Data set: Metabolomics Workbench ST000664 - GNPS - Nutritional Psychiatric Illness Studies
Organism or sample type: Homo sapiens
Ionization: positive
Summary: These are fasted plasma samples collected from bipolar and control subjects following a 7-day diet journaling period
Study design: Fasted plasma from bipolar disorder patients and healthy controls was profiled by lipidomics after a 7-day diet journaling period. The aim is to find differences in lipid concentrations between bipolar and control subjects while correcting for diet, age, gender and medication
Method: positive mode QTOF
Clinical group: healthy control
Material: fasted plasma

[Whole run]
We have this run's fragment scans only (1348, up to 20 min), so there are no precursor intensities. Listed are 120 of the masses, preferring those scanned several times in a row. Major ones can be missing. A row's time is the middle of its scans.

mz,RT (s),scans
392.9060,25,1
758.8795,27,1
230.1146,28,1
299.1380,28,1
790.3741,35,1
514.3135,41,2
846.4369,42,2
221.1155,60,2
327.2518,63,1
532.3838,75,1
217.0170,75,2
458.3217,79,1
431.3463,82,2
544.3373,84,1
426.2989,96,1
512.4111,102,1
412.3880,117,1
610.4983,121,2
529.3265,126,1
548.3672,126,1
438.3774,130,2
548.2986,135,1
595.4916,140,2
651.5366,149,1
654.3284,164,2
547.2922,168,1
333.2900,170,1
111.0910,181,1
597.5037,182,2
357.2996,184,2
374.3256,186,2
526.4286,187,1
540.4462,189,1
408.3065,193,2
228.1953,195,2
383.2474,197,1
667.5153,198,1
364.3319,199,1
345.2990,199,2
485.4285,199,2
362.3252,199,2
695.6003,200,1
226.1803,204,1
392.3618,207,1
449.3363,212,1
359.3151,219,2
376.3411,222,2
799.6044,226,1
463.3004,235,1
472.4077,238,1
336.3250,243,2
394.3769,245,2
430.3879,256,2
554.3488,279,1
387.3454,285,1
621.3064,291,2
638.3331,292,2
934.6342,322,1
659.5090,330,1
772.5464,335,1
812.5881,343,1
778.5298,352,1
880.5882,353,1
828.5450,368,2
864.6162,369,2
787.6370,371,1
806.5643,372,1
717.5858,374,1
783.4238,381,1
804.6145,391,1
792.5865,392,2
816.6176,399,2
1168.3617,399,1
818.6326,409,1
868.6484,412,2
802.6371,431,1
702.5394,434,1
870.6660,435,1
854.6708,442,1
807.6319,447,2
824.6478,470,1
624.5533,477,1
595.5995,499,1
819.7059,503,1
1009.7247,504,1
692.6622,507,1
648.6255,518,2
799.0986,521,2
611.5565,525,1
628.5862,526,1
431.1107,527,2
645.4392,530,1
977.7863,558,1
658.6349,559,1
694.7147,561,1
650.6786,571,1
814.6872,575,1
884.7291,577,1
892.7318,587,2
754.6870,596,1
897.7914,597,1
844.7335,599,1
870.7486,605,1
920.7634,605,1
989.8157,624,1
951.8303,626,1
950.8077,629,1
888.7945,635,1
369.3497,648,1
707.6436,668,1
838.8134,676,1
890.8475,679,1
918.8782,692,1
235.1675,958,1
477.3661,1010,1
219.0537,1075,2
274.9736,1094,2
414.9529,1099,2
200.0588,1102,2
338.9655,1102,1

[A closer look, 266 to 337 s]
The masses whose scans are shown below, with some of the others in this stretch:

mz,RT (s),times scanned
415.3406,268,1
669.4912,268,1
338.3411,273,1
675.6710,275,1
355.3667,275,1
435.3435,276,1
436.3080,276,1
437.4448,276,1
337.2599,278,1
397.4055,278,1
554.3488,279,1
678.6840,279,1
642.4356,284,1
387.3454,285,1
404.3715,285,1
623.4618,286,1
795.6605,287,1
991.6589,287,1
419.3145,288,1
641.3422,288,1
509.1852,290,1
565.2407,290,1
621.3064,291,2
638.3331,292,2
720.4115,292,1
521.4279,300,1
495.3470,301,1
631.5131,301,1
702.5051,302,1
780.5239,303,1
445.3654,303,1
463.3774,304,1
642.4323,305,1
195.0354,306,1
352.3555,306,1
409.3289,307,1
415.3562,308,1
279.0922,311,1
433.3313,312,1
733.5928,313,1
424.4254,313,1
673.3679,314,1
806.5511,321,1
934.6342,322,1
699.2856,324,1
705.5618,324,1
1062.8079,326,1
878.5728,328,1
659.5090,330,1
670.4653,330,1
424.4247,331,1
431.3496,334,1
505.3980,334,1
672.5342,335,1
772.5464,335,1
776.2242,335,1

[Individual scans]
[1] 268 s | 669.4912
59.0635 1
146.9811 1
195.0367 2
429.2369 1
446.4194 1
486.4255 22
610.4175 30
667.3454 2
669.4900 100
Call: Likely formula C35H71N2O6P ([M+Na]+, ion C35H71N2NaO6P+). Likely class: Sphingolipids.
Peaks: 669.4900 C35H71N2NaO6P+ precursor; 610.4175 C32H62NNaO6P+ loss of C3H9N

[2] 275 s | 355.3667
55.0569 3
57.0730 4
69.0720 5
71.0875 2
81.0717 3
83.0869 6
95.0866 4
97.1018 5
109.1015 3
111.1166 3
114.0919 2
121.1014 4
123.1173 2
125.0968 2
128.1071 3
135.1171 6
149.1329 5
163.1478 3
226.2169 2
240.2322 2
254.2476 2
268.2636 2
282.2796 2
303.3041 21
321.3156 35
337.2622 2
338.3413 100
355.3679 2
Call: Best ion formula, uncertain: C22H47N2O+.
Peaks: 355.3679 C22H47N2O+ precursor; 338.3413 C22H44NO+ loss of NH3; 149.1329 C11H17+; 135.1171 C10H15+; 121.1014 C9H13+; 97.1018 C7H13+

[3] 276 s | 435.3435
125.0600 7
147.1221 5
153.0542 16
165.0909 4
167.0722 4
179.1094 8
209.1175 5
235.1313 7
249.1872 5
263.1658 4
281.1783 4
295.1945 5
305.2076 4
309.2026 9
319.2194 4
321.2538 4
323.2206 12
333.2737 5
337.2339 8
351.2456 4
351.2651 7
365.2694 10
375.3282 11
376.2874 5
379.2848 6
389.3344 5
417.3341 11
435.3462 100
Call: Best ion formula, uncertain: C27H47O4+.

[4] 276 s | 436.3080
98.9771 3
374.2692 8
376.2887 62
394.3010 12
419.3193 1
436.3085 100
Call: Mass differences fit C2H2O to 394.3010, C2H4O2 to 376.2887. No formula scored well. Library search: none.

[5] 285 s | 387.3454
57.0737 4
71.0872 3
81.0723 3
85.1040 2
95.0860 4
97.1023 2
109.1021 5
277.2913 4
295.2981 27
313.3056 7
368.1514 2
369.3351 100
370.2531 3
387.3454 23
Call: Probably MG 20:0, C23H46O4, as [M+H]+.
Peaks: 387.3454 C23H47O4+ precursor; 369.3351 C23H45O3+ loss of H2O; 295.2981 C20H39O+ loss of C3H8O3; 109.1021 C8H13+

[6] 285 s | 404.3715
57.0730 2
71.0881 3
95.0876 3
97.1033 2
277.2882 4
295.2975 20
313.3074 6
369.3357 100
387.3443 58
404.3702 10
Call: Elutes with scan 5, and together they fit one molecule, C23H46O4, as [M+H]+ there and [M+NH4]+ here. A weak lead: MG 20:0, C23H46O4, [M+NH4]+. This ion alone may not settle the call.
Peaks: 404.3702 C23H50NO4+ precursor; 369.3357 C23H45O3+ loss of H2O + NH3

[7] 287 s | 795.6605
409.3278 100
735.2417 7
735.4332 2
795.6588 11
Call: Appears at about the same time as scan 5, and the two masses fit one molecule, C23H46O4, as [M+H]+ there and [2M+Na]+ here. So this ion is probably C46H92NaO8+.
Peaks: 409.3278 C23H46NaO4+

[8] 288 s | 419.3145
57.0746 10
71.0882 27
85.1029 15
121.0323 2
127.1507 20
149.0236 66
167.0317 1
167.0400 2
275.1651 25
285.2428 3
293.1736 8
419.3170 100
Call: Likely formula C26H42O4 ([M+H]+, ion C26H43O4+). Likely class: Benzene and substituted derivatives. A better scan would help confirm this.
Chance of each structure for C26H42O4 [M+H]+: Diisononyl phthalate, CC(C)CCCCCCOC(=O)c1ccccc1C(=O)OCCCCCCC(C)C, p=0.10; Bis(3,5,5-trimethylhexyl) phthalate, CC(CCOC(=O)c1ccccc1C(=O)OCCC(C)CC(C)(C)C)CC(C)(C)C, p=0.10; Dinonyl phthalate, CCCCCCCCCOC(=O)c1ccccc1C(=O)OCCCCCCCCC, p=0.06; something else, p=0.74
Peaks: 419.3170 C26H43O4+ precursor; 293.1736 C17H25O4+ loss of C9H18; 285.2428 C17H33O3+ loss of C9H10O; 275.1651 C17H23O3+ loss of C9H20O; 149.0236 C8H5O3+

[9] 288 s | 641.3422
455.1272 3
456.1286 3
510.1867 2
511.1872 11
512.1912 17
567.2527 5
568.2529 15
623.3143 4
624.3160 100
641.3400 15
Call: Tentative formulas, best first: C35H49N2O9+, score 0.09. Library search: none.

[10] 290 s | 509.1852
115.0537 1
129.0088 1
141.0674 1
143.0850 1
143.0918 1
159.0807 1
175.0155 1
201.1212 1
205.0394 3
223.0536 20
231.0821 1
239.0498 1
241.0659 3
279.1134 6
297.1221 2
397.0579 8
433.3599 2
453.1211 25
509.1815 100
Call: Reads as metal adduct ion.

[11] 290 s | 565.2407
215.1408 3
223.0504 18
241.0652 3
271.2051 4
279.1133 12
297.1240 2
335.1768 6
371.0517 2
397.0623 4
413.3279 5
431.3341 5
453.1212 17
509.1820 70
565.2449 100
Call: Best ion formula, uncertain: C29H43O7P2+.

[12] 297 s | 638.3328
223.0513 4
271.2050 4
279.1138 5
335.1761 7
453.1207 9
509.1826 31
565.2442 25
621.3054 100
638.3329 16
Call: Best ion formula, uncertain: C33H54NO7P2+.

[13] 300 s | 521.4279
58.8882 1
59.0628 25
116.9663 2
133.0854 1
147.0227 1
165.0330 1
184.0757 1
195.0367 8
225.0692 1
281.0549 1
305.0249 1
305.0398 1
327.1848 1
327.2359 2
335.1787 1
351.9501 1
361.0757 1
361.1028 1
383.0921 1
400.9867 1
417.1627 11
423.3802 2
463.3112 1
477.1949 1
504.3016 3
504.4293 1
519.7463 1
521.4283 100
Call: Best ion formula, uncertain: C31H57N2O4+. This ion alone may not settle the call.

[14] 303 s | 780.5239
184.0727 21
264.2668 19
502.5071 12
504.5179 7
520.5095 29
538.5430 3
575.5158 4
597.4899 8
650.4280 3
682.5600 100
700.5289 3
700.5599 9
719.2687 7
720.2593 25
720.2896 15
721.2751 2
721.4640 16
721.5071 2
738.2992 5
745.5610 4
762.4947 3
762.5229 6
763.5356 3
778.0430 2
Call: Likely formula C40H77NO11S ([M+H]+, ion C40H78NO11S+).
Chance of each structure for C40H77NO11S [M+H]+: CCCCCCCCCCCCCC=CC(O)C(COC1OC(CO)C(O)C(O)C1OS(=O)(=O)O)NC(=O)CCCCCCCCCCCCCCC, p=0.10; CCCCCCCCCCCCCC=CC(O)C(COC1OC(CO)C(OS(=O)(=O)O)C(O)C1O)NC(=O)CCCCCCCCCCCCCCC, p=0.09; CCCCCCCCCCCCCC=CC(O)C(COC1OC(COS(=O)(=O)O)C(O)C(O)C1O)NC(=O)CCCCCCCCCCCCCCC, p=0.03; something else, p=0.78
Peaks: 762.5229 C40H76NO10S+ loss of H2O; 682.5600 C40H76NO7+ loss of H2O4S; 520.5095 C34H66NO2+; 504.5179 C34H66NO+

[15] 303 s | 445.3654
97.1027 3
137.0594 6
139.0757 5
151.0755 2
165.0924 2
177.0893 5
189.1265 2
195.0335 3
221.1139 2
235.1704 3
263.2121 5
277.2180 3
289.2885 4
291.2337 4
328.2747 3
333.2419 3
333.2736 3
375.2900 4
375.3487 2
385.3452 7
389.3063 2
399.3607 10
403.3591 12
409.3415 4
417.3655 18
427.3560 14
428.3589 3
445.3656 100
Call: Best ion formula, uncertain: C29H49O3+.
Peaks: 445.3656 C29H49O3+ precursor; 427.3560 C29H47O2+ loss of H2O; 403.3591 C27H47O2+ loss of C2H2O; 399.3607 C28H47O+ loss of CH2O2; 389.3063 C25H41O3+ loss of C4H8; 385.3452 C27H45O+ loss of C2H4O2; 375.2900 C24H39O3+ loss of C5H10; 333.2419 C21H33O3+ loss of C8H16; 328.2747 C23H36O+•; 291.2337 C19H31O2+ loss of C10H18O; 289.2885 C21H37+ loss of C8H12O3; 277.2180 C18H29O2+ loss of C11H20O; 235.1704 C15H23O2+; 189.1265 C13H17O+; 165.0924 C10H13O2+; 151.0755 C9H11O2+; 139.0757 C8H11O2+; 137.0594 C8H9O2+

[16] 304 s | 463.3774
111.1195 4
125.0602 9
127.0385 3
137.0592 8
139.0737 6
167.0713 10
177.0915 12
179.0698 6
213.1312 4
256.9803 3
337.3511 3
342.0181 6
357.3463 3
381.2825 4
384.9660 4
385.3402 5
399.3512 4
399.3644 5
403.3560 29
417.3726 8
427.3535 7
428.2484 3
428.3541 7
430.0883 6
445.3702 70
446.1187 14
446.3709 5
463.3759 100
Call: Likely formula C29H50O4 ([M+H]+, ion C29H51O4+).
Chance of each structure for C29H50O4 [M+H]+: Alpha-Tocospiro A, CC(=O)C1(O)C(C)=C(C)C(=O)C12CCC(C)(CCCC(C)CCCC(C)CCCC(C)C)O2, p=0.38; CC(=O)C12OC(C)(CCCC(C)CCCC(C)CCCC(C)C)CCC1(O)C(=O)C(C)=C2C, p=0.11; something else, p=0.51
Peaks: 463.3759 C29H51O4+ precursor; 445.3702 C29H49O3+ loss of H2O; 417.3726 C28H49O2+ loss of CH2O2; 403.3560 C27H47O2+ loss of C2H4O2; 399.3644 C28H47O+ loss of CH2O2 + H2O; 179.0698 C10H11O3+; 177.0915 C11H13O2+; 167.0713 C9H11O3+; 137.0592 C8H9O2+; 127.0385 C6H7O3+; 125.0602 C7H9O2+

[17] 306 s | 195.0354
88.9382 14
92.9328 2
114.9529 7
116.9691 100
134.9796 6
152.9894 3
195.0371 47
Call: Reads as inorganic or metal-containing ion.

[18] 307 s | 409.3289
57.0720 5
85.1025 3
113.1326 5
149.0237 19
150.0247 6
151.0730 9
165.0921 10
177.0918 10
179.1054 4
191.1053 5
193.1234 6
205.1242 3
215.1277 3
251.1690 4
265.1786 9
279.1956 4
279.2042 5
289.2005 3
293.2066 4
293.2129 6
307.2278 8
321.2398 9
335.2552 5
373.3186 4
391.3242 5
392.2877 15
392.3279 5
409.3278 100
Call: Fragments with one fitting formula: 113.1326 C8H17+. No formula scored well. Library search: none.

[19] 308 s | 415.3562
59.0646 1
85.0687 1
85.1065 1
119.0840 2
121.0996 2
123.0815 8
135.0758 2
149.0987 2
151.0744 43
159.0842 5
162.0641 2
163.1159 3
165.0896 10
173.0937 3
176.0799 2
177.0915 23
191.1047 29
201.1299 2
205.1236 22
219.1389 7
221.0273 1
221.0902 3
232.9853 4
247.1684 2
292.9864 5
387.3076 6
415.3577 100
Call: Best ion formula, uncertain: C28H47O2+. A better scan would help confirm this.
Chance of each structure for C28H46O2 [M+H]+: CC(C)=CCCC(C)CCCC(C)CCCC1(C)CCc2c(C)c(O)cc(C)c2O1, p=0.11; CC(C)=CCCC(C)CCCC(C)CCCC1(C)CCc2cc(O)c(C)c(C)c2O1, p=0.10; CC(=CCCC(C)CCCC1(C)CCc2c(C)c(O)cc(C)c2O1)CCCC(C)C, p=0.10; CC(=CCCC(C)CCCC1(C)CCc2cc(O)c(C)c(C)c2O1)CCCC(C)C, p=0.08; CC(=CCCC1(C)CCc2cc(O)c(C)c(C)c2O1)CCCC(C)CCCC(C)C, p=0.07; something else, p=0.54
Peaks: 415.3577 C28H47O2+ precursor; 247.1684 C16H23O2+ loss of C12H24; 219.1389 C14H19O2+ loss of C14H28; 205.1236 C13H17O2+; 177.0915 C11H13O2+; 151.0744 C9H11O2+; 123.0815 C8H11O+

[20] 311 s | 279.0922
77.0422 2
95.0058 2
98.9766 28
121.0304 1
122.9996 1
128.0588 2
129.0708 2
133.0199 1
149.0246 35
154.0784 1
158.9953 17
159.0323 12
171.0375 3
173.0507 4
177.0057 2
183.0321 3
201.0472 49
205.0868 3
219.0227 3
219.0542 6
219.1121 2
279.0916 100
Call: Triphenylphosphine oxide, O=P(c1ccccc1)(c1ccccc1)c1ccccc1 or a close isomer (C18H15OP, [M+H]+).

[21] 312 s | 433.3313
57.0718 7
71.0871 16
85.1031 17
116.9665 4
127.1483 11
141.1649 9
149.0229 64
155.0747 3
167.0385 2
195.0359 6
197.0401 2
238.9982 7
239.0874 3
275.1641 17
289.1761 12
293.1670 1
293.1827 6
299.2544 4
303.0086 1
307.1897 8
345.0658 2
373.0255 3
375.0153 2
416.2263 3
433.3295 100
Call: Likely formula C27H44O4 ([M+H]+, ion C27H45O4+). A better scan would help confirm this.
Peaks: 433.3295 C27H45O4+ precursor; 307.1897 C18H27O4+ loss of C9H18; 275.1641 C17H23O3+ loss of C10H22O; 149.0229 C8H5O3+; 141.1649 C10H21+; 127.1483 C9H19+

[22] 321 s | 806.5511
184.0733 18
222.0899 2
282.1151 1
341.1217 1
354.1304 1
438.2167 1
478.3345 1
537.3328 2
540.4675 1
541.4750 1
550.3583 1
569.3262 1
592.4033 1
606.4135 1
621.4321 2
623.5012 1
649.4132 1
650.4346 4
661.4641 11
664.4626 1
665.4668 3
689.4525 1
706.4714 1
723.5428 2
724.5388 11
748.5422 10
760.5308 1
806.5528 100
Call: Best ion formula, uncertain: C42H81NO11P+.
Peaks: 806.5528 C42H81NO11P+ precursor; 689.4525 C40H66O7P+; 606.4135 C31H61NO8P+; 541.4750 C33H66O3P+; 341.1217 C16H21O8+; 222.0899 C8H17NO4P+; 184.0733 C5H15NO4P+

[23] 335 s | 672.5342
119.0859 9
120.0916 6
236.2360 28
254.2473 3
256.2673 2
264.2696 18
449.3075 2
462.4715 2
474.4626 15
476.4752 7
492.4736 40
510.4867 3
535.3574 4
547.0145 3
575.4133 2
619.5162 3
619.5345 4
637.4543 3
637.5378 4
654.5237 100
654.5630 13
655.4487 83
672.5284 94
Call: Mass differences fit C6H12O6 to 492.4736. Fragments with one fitting formula: 119.0859 C9H11+. No formula scored well. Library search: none.

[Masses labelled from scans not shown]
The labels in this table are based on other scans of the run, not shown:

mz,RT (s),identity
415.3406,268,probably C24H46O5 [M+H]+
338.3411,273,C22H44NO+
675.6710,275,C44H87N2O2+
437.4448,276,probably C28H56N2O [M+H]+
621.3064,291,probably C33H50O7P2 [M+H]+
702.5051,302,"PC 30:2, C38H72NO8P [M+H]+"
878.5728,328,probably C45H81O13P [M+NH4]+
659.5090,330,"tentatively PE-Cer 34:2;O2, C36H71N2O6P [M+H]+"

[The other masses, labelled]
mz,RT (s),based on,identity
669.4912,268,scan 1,probably C35H71N2O6P [M+Na]+
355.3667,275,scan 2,tentatively C22H47N2O+
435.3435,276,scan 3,tentatively C27H47O4+
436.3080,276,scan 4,not assigned
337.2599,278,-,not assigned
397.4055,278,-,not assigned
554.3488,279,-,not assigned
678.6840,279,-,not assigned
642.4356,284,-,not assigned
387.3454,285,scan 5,"likely MG 20:0, C23H46O4 [M+H]+"
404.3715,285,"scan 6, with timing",probably [M+NH4]+ of the molecule that gives 387.3454 (likely MG 20:0)
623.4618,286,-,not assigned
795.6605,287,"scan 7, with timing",probably [2M+Na]+ of the molecule that gives 387.3454 (likely MG 20:0)
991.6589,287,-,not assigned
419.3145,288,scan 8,probably C26H42O4 [M+H]+
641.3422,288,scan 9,not assigned
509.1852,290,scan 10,probably a metal adduct ion
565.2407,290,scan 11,tentatively C29H43O7P2+
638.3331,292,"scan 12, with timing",probably [M+NH4]+ of the molecule that gives 621.3064 (C33H50O7P2)
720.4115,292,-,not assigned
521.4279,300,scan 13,tentatively C31H57N2O4+
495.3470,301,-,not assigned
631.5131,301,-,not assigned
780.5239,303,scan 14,probably C40H77NO11S [M+H]+
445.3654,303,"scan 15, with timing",probably [M+H-H2O]+ of the molecule that gives 463.3774 (C29H50O4)
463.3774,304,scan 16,probably C29H50O4 [M+H]+
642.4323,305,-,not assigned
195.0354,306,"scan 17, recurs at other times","probably an inorganic or metal-containing ion (perhaps background, or a peak's tail)"
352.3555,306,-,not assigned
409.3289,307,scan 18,not assigned
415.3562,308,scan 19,tentatively C28H47O2+
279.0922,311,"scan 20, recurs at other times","likely Triphenylphosphine oxide or an isomer, C18H15OP [M+H]+, usually a lab contaminant (perhaps background, or a peak's tail)"
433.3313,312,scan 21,probably C27H44O4 [M+H]+
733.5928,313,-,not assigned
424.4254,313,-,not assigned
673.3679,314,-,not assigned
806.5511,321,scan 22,tentatively C42H81NO11P+
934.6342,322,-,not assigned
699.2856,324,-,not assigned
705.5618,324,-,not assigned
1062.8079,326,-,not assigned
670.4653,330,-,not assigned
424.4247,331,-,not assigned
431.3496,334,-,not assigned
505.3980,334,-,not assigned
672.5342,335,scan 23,not assigned
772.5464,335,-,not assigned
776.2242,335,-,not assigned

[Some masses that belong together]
- At 285 s, 3 masses probably come from one molecule, likely MG 20:0 (C23H46O4): 387.3454 [M+H]+, 404.3715 [M+NH4]+ and 795.6605 [2M+Na]+.
- At 291 s, 2 masses probably come from one molecule, C33H50O7P2: 621.3064 [M+H]+ and 638.3331 [M+NH4]+.
- At 304 s, 2 masses probably come from one molecule, C29H50O4: 463.3774 [M+H]+ and 445.3654 [M+H-H2O]+.